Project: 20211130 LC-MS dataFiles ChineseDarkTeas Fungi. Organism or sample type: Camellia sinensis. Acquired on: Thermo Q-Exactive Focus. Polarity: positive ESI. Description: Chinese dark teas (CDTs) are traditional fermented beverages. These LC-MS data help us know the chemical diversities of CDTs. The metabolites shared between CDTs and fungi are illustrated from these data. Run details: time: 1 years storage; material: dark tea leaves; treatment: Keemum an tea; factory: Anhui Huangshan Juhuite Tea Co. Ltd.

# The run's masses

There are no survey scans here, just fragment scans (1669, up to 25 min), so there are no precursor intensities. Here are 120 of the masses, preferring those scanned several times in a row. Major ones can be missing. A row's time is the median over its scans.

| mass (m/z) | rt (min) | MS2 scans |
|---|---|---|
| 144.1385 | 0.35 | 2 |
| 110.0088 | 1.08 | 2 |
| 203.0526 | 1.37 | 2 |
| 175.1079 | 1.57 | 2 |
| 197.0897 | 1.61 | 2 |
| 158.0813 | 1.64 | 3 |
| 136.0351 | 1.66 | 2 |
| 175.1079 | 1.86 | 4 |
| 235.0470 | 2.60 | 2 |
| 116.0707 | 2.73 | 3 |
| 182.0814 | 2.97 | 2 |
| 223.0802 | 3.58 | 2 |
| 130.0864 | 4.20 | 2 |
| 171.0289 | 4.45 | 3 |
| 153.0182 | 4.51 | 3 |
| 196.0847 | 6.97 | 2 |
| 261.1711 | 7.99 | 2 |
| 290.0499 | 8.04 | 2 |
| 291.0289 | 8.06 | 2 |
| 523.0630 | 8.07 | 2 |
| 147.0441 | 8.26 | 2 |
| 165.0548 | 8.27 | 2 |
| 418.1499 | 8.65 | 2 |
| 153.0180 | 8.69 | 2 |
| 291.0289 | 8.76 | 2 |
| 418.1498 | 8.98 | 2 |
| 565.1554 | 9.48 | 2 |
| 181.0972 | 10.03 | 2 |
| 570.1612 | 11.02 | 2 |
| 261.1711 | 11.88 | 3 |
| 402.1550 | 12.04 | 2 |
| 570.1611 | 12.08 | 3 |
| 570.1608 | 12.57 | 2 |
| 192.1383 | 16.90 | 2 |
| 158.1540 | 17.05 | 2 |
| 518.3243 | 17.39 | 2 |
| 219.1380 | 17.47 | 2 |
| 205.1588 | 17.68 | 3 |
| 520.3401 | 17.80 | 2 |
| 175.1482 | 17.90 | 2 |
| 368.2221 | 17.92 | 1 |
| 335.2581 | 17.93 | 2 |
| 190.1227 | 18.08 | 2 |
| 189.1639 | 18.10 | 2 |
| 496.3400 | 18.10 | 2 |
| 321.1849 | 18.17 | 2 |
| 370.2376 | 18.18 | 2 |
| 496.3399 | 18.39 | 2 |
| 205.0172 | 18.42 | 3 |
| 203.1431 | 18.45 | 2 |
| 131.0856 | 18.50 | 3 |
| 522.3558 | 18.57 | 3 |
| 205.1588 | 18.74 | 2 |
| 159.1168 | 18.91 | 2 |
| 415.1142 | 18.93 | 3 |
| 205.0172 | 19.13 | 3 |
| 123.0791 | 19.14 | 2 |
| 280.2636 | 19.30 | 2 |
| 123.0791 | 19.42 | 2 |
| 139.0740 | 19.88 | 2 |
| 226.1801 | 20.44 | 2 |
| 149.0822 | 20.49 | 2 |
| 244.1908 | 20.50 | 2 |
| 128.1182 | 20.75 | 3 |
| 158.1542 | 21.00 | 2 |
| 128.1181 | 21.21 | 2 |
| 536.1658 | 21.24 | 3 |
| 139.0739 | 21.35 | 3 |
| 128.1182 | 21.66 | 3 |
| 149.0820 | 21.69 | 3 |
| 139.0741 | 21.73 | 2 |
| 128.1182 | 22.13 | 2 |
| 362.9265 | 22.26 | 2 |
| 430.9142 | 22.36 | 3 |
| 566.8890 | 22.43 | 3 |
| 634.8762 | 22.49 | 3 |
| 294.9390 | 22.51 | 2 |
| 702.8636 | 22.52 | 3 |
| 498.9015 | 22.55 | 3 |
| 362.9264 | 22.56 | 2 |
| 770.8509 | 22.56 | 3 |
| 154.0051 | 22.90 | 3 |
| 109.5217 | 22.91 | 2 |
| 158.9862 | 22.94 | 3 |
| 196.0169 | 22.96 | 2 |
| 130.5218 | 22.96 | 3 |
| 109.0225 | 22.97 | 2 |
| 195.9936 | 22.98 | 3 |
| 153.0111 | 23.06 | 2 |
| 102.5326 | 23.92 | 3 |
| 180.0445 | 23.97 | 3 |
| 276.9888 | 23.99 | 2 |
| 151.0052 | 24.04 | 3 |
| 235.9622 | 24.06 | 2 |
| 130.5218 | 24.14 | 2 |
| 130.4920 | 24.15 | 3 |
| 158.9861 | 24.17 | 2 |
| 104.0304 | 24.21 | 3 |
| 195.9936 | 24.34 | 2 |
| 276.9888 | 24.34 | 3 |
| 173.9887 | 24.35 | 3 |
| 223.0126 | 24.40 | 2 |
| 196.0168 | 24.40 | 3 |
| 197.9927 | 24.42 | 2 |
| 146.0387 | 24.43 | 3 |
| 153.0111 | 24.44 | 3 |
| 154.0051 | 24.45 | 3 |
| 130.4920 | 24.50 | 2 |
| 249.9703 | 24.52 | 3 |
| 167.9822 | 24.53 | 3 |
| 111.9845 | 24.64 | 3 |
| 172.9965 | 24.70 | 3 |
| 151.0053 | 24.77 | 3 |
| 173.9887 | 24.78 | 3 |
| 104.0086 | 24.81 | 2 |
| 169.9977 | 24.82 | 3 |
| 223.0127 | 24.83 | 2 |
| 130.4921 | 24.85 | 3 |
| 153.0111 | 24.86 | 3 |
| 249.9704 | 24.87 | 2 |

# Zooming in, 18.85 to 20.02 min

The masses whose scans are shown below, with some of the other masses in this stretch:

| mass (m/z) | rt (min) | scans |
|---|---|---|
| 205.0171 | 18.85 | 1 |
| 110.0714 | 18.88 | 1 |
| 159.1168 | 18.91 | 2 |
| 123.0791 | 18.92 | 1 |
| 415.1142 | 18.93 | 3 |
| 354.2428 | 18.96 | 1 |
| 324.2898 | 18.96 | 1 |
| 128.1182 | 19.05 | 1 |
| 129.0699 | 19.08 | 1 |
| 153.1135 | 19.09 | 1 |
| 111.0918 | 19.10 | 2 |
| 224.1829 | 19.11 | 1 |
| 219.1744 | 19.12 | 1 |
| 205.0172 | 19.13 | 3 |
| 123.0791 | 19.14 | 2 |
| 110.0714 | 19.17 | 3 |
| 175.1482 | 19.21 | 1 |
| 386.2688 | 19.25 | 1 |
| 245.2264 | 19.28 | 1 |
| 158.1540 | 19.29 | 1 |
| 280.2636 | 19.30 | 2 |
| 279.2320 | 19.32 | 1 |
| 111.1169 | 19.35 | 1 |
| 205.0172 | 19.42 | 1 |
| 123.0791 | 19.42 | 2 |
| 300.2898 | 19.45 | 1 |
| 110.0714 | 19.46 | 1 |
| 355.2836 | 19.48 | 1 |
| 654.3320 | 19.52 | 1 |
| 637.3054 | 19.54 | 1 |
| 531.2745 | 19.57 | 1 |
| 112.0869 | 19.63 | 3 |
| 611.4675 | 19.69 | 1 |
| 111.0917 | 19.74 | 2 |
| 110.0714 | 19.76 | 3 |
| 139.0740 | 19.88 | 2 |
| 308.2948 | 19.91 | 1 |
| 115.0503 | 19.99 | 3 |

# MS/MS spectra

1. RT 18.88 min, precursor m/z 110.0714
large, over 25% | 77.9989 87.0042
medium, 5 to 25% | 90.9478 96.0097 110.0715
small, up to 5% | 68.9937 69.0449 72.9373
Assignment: Ion formula probably C5H8N3+. A better scan would help confirm this. Some main peaks are unassigned, so the spectrum may be mixed.

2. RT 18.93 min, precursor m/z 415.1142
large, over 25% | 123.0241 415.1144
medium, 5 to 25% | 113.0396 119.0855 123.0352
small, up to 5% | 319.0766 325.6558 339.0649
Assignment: C26H17F2O3+; most likely C26H16F2O3 as [M+H]+. No structure assigned. Likely class: Benzene and substituted derivatives.
Ranked candidates for C26H16F2O3 [M+H]+:
49% O=C(c1ccc(F)cc1)c1ccc(Oc2ccc(C(=O)c3ccc(F)cc3)cc2)cc1
5% O=C(c1ccc(Oc2ccc(C(=O)c3cccc(F)c3)cc2)cc1)c1cccc(F)c1
46% none of these

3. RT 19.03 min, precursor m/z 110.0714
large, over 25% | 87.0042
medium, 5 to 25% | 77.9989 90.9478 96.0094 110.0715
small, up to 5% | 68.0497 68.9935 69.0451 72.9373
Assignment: Ion formula probably C5H8N3+. A better scan would help confirm this. Some main peaks are unassigned, so the spectrum may be mixed.

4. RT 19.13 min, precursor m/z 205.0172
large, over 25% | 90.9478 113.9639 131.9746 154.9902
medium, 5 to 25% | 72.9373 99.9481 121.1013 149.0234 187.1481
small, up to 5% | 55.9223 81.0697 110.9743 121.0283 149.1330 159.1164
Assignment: Likely inorganic or metal-containing ion.

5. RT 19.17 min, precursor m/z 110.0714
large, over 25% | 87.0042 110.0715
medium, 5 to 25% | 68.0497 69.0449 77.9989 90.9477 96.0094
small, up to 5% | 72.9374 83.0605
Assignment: C5H8N3+; most likely C5H7N3 as [M+H]+. No structure assigned. Some main peaks are unassigned, so the spectrum may be mixed.

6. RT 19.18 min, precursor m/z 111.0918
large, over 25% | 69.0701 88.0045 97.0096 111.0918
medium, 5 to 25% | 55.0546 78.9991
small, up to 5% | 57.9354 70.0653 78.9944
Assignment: Ion formula probably C6H11N2+. Some main peaks are unassigned, so the spectrum may be mixed.

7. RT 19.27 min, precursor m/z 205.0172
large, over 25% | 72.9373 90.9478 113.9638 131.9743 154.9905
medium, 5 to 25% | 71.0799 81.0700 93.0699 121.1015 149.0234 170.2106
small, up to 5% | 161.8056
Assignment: Likely inorganic or metal-containing ion.

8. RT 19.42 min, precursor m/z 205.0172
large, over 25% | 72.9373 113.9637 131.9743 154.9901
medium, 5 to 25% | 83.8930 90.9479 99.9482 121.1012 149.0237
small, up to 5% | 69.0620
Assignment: Likely inorganic or metal-containing ion.

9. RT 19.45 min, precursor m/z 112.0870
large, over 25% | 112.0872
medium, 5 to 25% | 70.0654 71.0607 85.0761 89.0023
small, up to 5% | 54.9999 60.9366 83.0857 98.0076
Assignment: Composition C5H10N3+; not identified further. Likely class: Azoles.
Peak formulas, by exact mass:
112.0872 C5H10N3+ precursor
85.0761 C4H9N2+
71.0607 C3H7N2+
70.0654 C4H8N+

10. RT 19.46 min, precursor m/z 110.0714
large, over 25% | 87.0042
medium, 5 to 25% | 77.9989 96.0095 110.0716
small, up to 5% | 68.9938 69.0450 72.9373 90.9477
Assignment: Ion formula probably C5H8N3+. A better scan would help confirm this. Some main peaks are unassigned, so the spectrum may be mixed.

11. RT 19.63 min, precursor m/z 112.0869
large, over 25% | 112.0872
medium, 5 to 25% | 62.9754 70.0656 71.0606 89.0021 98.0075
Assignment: Composition C5H10N3+; not identified further.

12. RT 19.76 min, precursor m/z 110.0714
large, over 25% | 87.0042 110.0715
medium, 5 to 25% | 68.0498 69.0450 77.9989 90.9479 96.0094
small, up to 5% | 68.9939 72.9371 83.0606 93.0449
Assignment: C5H8N3+; most likely C5H7N3 as [M+H]+. No structure assigned. Some main peaks are unassigned, so the spectrum may be mixed.

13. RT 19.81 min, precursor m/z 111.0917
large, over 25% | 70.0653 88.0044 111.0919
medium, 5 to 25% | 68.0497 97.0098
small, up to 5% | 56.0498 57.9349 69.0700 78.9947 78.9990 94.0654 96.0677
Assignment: Composition C6H11N2+; not identified further.

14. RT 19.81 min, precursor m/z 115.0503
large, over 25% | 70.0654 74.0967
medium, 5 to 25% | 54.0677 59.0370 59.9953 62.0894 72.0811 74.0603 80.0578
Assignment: Composition C4H7N2O2+; not identified further.

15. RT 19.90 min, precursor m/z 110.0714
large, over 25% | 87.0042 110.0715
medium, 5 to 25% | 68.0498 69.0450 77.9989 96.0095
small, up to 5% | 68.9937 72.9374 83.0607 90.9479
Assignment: C5H8N3+; most likely C5H7N3 as [M+H]+. No structure assigned. Some main peaks are unassigned, so the spectrum may be mixed.

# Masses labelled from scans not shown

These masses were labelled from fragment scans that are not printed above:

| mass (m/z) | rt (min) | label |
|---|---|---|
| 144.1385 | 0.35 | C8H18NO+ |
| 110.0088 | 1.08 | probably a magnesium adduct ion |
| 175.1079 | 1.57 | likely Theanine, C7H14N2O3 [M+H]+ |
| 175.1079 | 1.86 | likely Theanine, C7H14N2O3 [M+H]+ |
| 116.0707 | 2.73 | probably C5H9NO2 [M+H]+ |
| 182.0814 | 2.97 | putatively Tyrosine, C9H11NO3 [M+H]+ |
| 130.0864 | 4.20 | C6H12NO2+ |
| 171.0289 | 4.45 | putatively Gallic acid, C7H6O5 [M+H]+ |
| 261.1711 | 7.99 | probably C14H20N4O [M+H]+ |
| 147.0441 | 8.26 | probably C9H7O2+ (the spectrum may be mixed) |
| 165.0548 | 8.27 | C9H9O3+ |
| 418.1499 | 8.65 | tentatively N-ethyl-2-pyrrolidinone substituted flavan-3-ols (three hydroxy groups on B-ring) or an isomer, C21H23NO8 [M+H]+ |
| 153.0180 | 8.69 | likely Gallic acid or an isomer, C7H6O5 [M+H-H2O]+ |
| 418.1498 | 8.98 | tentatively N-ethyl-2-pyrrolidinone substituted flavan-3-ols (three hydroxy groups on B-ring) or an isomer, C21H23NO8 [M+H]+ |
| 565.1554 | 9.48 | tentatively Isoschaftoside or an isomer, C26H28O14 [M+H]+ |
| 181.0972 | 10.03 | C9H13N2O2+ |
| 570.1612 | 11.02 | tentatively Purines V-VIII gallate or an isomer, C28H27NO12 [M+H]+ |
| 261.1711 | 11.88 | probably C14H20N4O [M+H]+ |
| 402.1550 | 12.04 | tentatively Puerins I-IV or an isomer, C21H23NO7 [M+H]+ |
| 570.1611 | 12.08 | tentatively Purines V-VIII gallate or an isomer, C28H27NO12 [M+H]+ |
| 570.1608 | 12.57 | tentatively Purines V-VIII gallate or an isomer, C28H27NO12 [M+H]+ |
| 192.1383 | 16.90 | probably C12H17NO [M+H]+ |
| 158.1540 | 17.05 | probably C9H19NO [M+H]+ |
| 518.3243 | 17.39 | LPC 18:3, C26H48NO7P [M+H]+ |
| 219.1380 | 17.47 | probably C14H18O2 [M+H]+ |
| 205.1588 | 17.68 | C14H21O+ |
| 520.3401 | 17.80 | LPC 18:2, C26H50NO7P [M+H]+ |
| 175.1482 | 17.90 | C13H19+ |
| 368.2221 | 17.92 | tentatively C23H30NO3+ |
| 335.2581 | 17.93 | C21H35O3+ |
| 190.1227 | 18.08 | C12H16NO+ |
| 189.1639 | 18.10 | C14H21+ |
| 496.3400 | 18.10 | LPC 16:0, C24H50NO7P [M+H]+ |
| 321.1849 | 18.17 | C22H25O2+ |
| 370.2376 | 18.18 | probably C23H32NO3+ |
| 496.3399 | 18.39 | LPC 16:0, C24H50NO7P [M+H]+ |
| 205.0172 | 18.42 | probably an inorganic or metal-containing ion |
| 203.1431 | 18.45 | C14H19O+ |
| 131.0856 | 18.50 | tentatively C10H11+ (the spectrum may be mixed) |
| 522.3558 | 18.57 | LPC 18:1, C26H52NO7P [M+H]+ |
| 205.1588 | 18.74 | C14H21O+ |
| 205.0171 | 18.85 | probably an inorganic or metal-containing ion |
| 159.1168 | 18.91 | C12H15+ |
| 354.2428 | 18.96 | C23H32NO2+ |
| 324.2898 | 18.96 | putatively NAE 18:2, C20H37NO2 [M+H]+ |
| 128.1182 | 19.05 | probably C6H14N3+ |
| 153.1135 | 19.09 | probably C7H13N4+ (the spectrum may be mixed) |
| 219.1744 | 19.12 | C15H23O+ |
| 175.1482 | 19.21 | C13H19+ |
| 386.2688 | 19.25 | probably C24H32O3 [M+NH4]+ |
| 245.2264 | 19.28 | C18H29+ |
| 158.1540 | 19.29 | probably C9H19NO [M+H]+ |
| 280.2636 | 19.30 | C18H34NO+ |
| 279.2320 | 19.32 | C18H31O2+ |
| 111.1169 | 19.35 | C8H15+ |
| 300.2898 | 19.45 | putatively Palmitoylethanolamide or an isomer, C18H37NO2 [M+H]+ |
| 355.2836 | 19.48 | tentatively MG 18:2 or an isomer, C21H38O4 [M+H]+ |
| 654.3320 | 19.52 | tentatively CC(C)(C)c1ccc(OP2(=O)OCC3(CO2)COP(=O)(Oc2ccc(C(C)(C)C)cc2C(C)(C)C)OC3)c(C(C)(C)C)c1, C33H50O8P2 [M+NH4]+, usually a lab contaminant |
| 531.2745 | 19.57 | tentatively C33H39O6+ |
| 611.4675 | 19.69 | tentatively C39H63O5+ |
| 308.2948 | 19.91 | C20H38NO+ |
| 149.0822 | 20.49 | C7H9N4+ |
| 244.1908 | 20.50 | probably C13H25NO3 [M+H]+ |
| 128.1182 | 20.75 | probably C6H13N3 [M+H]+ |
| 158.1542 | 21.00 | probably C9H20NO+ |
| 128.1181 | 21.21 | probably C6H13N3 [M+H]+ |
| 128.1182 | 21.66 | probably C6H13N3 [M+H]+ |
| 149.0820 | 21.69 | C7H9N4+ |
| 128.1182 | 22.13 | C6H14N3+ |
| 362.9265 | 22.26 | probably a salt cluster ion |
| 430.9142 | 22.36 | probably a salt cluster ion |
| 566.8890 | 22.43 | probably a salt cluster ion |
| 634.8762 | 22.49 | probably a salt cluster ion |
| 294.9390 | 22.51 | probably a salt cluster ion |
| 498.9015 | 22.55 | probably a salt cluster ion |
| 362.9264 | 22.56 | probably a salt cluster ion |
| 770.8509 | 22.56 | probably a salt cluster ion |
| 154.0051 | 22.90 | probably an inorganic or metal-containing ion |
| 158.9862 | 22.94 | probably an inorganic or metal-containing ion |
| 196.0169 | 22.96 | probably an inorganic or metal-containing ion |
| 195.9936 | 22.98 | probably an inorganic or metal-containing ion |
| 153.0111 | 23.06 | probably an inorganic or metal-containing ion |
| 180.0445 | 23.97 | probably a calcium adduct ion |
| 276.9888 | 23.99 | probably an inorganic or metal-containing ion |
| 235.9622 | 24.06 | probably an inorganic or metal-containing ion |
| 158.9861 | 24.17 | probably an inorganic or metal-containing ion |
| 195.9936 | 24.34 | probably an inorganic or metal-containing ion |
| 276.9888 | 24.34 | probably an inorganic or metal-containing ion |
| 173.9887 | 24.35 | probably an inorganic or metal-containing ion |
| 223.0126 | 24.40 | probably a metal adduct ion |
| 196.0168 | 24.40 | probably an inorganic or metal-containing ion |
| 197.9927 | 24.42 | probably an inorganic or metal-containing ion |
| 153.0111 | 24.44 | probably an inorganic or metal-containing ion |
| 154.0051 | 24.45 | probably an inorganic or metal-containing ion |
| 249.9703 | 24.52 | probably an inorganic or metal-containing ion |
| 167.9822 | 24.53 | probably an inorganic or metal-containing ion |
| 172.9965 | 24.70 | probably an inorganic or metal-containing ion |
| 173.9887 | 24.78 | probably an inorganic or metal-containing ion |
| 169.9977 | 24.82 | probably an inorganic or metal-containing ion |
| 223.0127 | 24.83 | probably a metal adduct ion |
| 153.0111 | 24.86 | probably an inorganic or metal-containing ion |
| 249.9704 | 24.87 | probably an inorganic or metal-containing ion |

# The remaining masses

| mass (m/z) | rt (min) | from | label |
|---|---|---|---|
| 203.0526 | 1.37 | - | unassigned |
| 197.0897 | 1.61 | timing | probably [M+Na]+ of the molecule that gives 175.1079 (likely Theanine) |
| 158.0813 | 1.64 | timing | probably [M+H-NH3]+ of the molecule that gives 175.1079 (likely Theanine) |
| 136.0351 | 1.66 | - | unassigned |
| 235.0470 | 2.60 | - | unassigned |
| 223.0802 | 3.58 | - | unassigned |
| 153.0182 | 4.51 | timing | probably [M+H-H2O]+ of the molecule that gives 171.0289 (putatively Gallic acid) |
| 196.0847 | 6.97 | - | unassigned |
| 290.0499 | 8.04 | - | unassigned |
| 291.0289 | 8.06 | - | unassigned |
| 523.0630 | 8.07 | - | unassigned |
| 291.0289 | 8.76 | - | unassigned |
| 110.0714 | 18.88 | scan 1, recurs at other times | tentatively C5H8N3+ (the spectrum may be mixed) (perhaps background, or a peak's tail) |
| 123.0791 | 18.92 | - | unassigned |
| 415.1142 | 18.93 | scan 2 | probably C26H16F2O3 [M+H]+ |
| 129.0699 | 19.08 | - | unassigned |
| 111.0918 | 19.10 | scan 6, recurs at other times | tentatively C6H11N2+ (the spectrum may be mixed) (perhaps background, or a peak's tail) |
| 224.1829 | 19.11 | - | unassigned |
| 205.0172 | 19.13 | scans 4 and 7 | probably an inorganic or metal-containing ion |
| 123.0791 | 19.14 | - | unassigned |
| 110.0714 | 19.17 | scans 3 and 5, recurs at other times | probably C5H7N3 [M+H]+ (the spectrum may be mixed) (perhaps background, or a peak's tail) |
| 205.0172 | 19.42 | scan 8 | probably an inorganic or metal-containing ion |
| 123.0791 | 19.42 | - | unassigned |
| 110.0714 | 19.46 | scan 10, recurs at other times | tentatively C5H8N3+ (the spectrum may be mixed) (perhaps background, or a peak's tail) |
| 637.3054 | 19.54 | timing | probably [M+H]+ of the molecule that gives 654.3320 (C33H50O8P2), usually a lab contaminant |
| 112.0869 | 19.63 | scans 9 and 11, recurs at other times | C5H10N3+ (perhaps background, or a peak's tail) |
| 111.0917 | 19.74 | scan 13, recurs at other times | probably C6H11N2+ (perhaps background, or a peak's tail) |
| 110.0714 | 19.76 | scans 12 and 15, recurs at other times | probably C5H7N3 [M+H]+ (the spectrum may be mixed) (perhaps background, or a peak's tail) |
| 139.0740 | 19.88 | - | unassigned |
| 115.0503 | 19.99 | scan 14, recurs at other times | probably C4H7N2O2+ (perhaps background, or a peak's tail) |
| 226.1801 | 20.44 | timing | probably [M+H-H2O]+ of the molecule that gives 244.1908 (C13H25NO3) |
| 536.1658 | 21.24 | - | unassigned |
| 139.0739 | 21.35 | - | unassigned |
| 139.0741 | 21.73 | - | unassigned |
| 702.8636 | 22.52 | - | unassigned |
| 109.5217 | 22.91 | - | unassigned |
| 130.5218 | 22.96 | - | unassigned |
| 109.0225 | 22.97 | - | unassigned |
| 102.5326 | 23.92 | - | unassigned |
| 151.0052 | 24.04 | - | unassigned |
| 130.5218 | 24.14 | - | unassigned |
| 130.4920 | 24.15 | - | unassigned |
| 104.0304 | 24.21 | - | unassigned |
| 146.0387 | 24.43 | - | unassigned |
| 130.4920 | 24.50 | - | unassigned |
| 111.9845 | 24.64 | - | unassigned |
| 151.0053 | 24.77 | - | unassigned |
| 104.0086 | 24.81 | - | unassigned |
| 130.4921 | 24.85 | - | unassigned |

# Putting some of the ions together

- At 1.57 min, 3 masses probably come from one molecule, likely Theanine (C7H14N2O3): 175.1079 [M+H]+, 197.0897 [M+Na]+ and 158.0813 [M+H-NH3]+.
- At 4.45 min, 2 masses probably come from one molecule, putatively Gallic acid (C7H6O5): 171.0289 [M+H]+ and 153.0182 [M+H-H2O]+.
- At 19.52 min, 2 masses probably come from one molecule, tentatively CC(C)(C)c1ccc(OP2(=O)OCC3(CO2)COP(=O)(Oc2ccc(C(C)(C)C)cc2C(C)(C)C)OC3)c(C(C)(C)C)c1 (C33H50O8P2), usually a lab contaminant: 654.3320 [M+NH4]+ and 637.3054 [M+H]+.
- At 20.50 min, 2 masses probably come from one molecule, C13H25NO3: 244.1908 [M+H]+ and 226.1801 [M+H-H2O]+.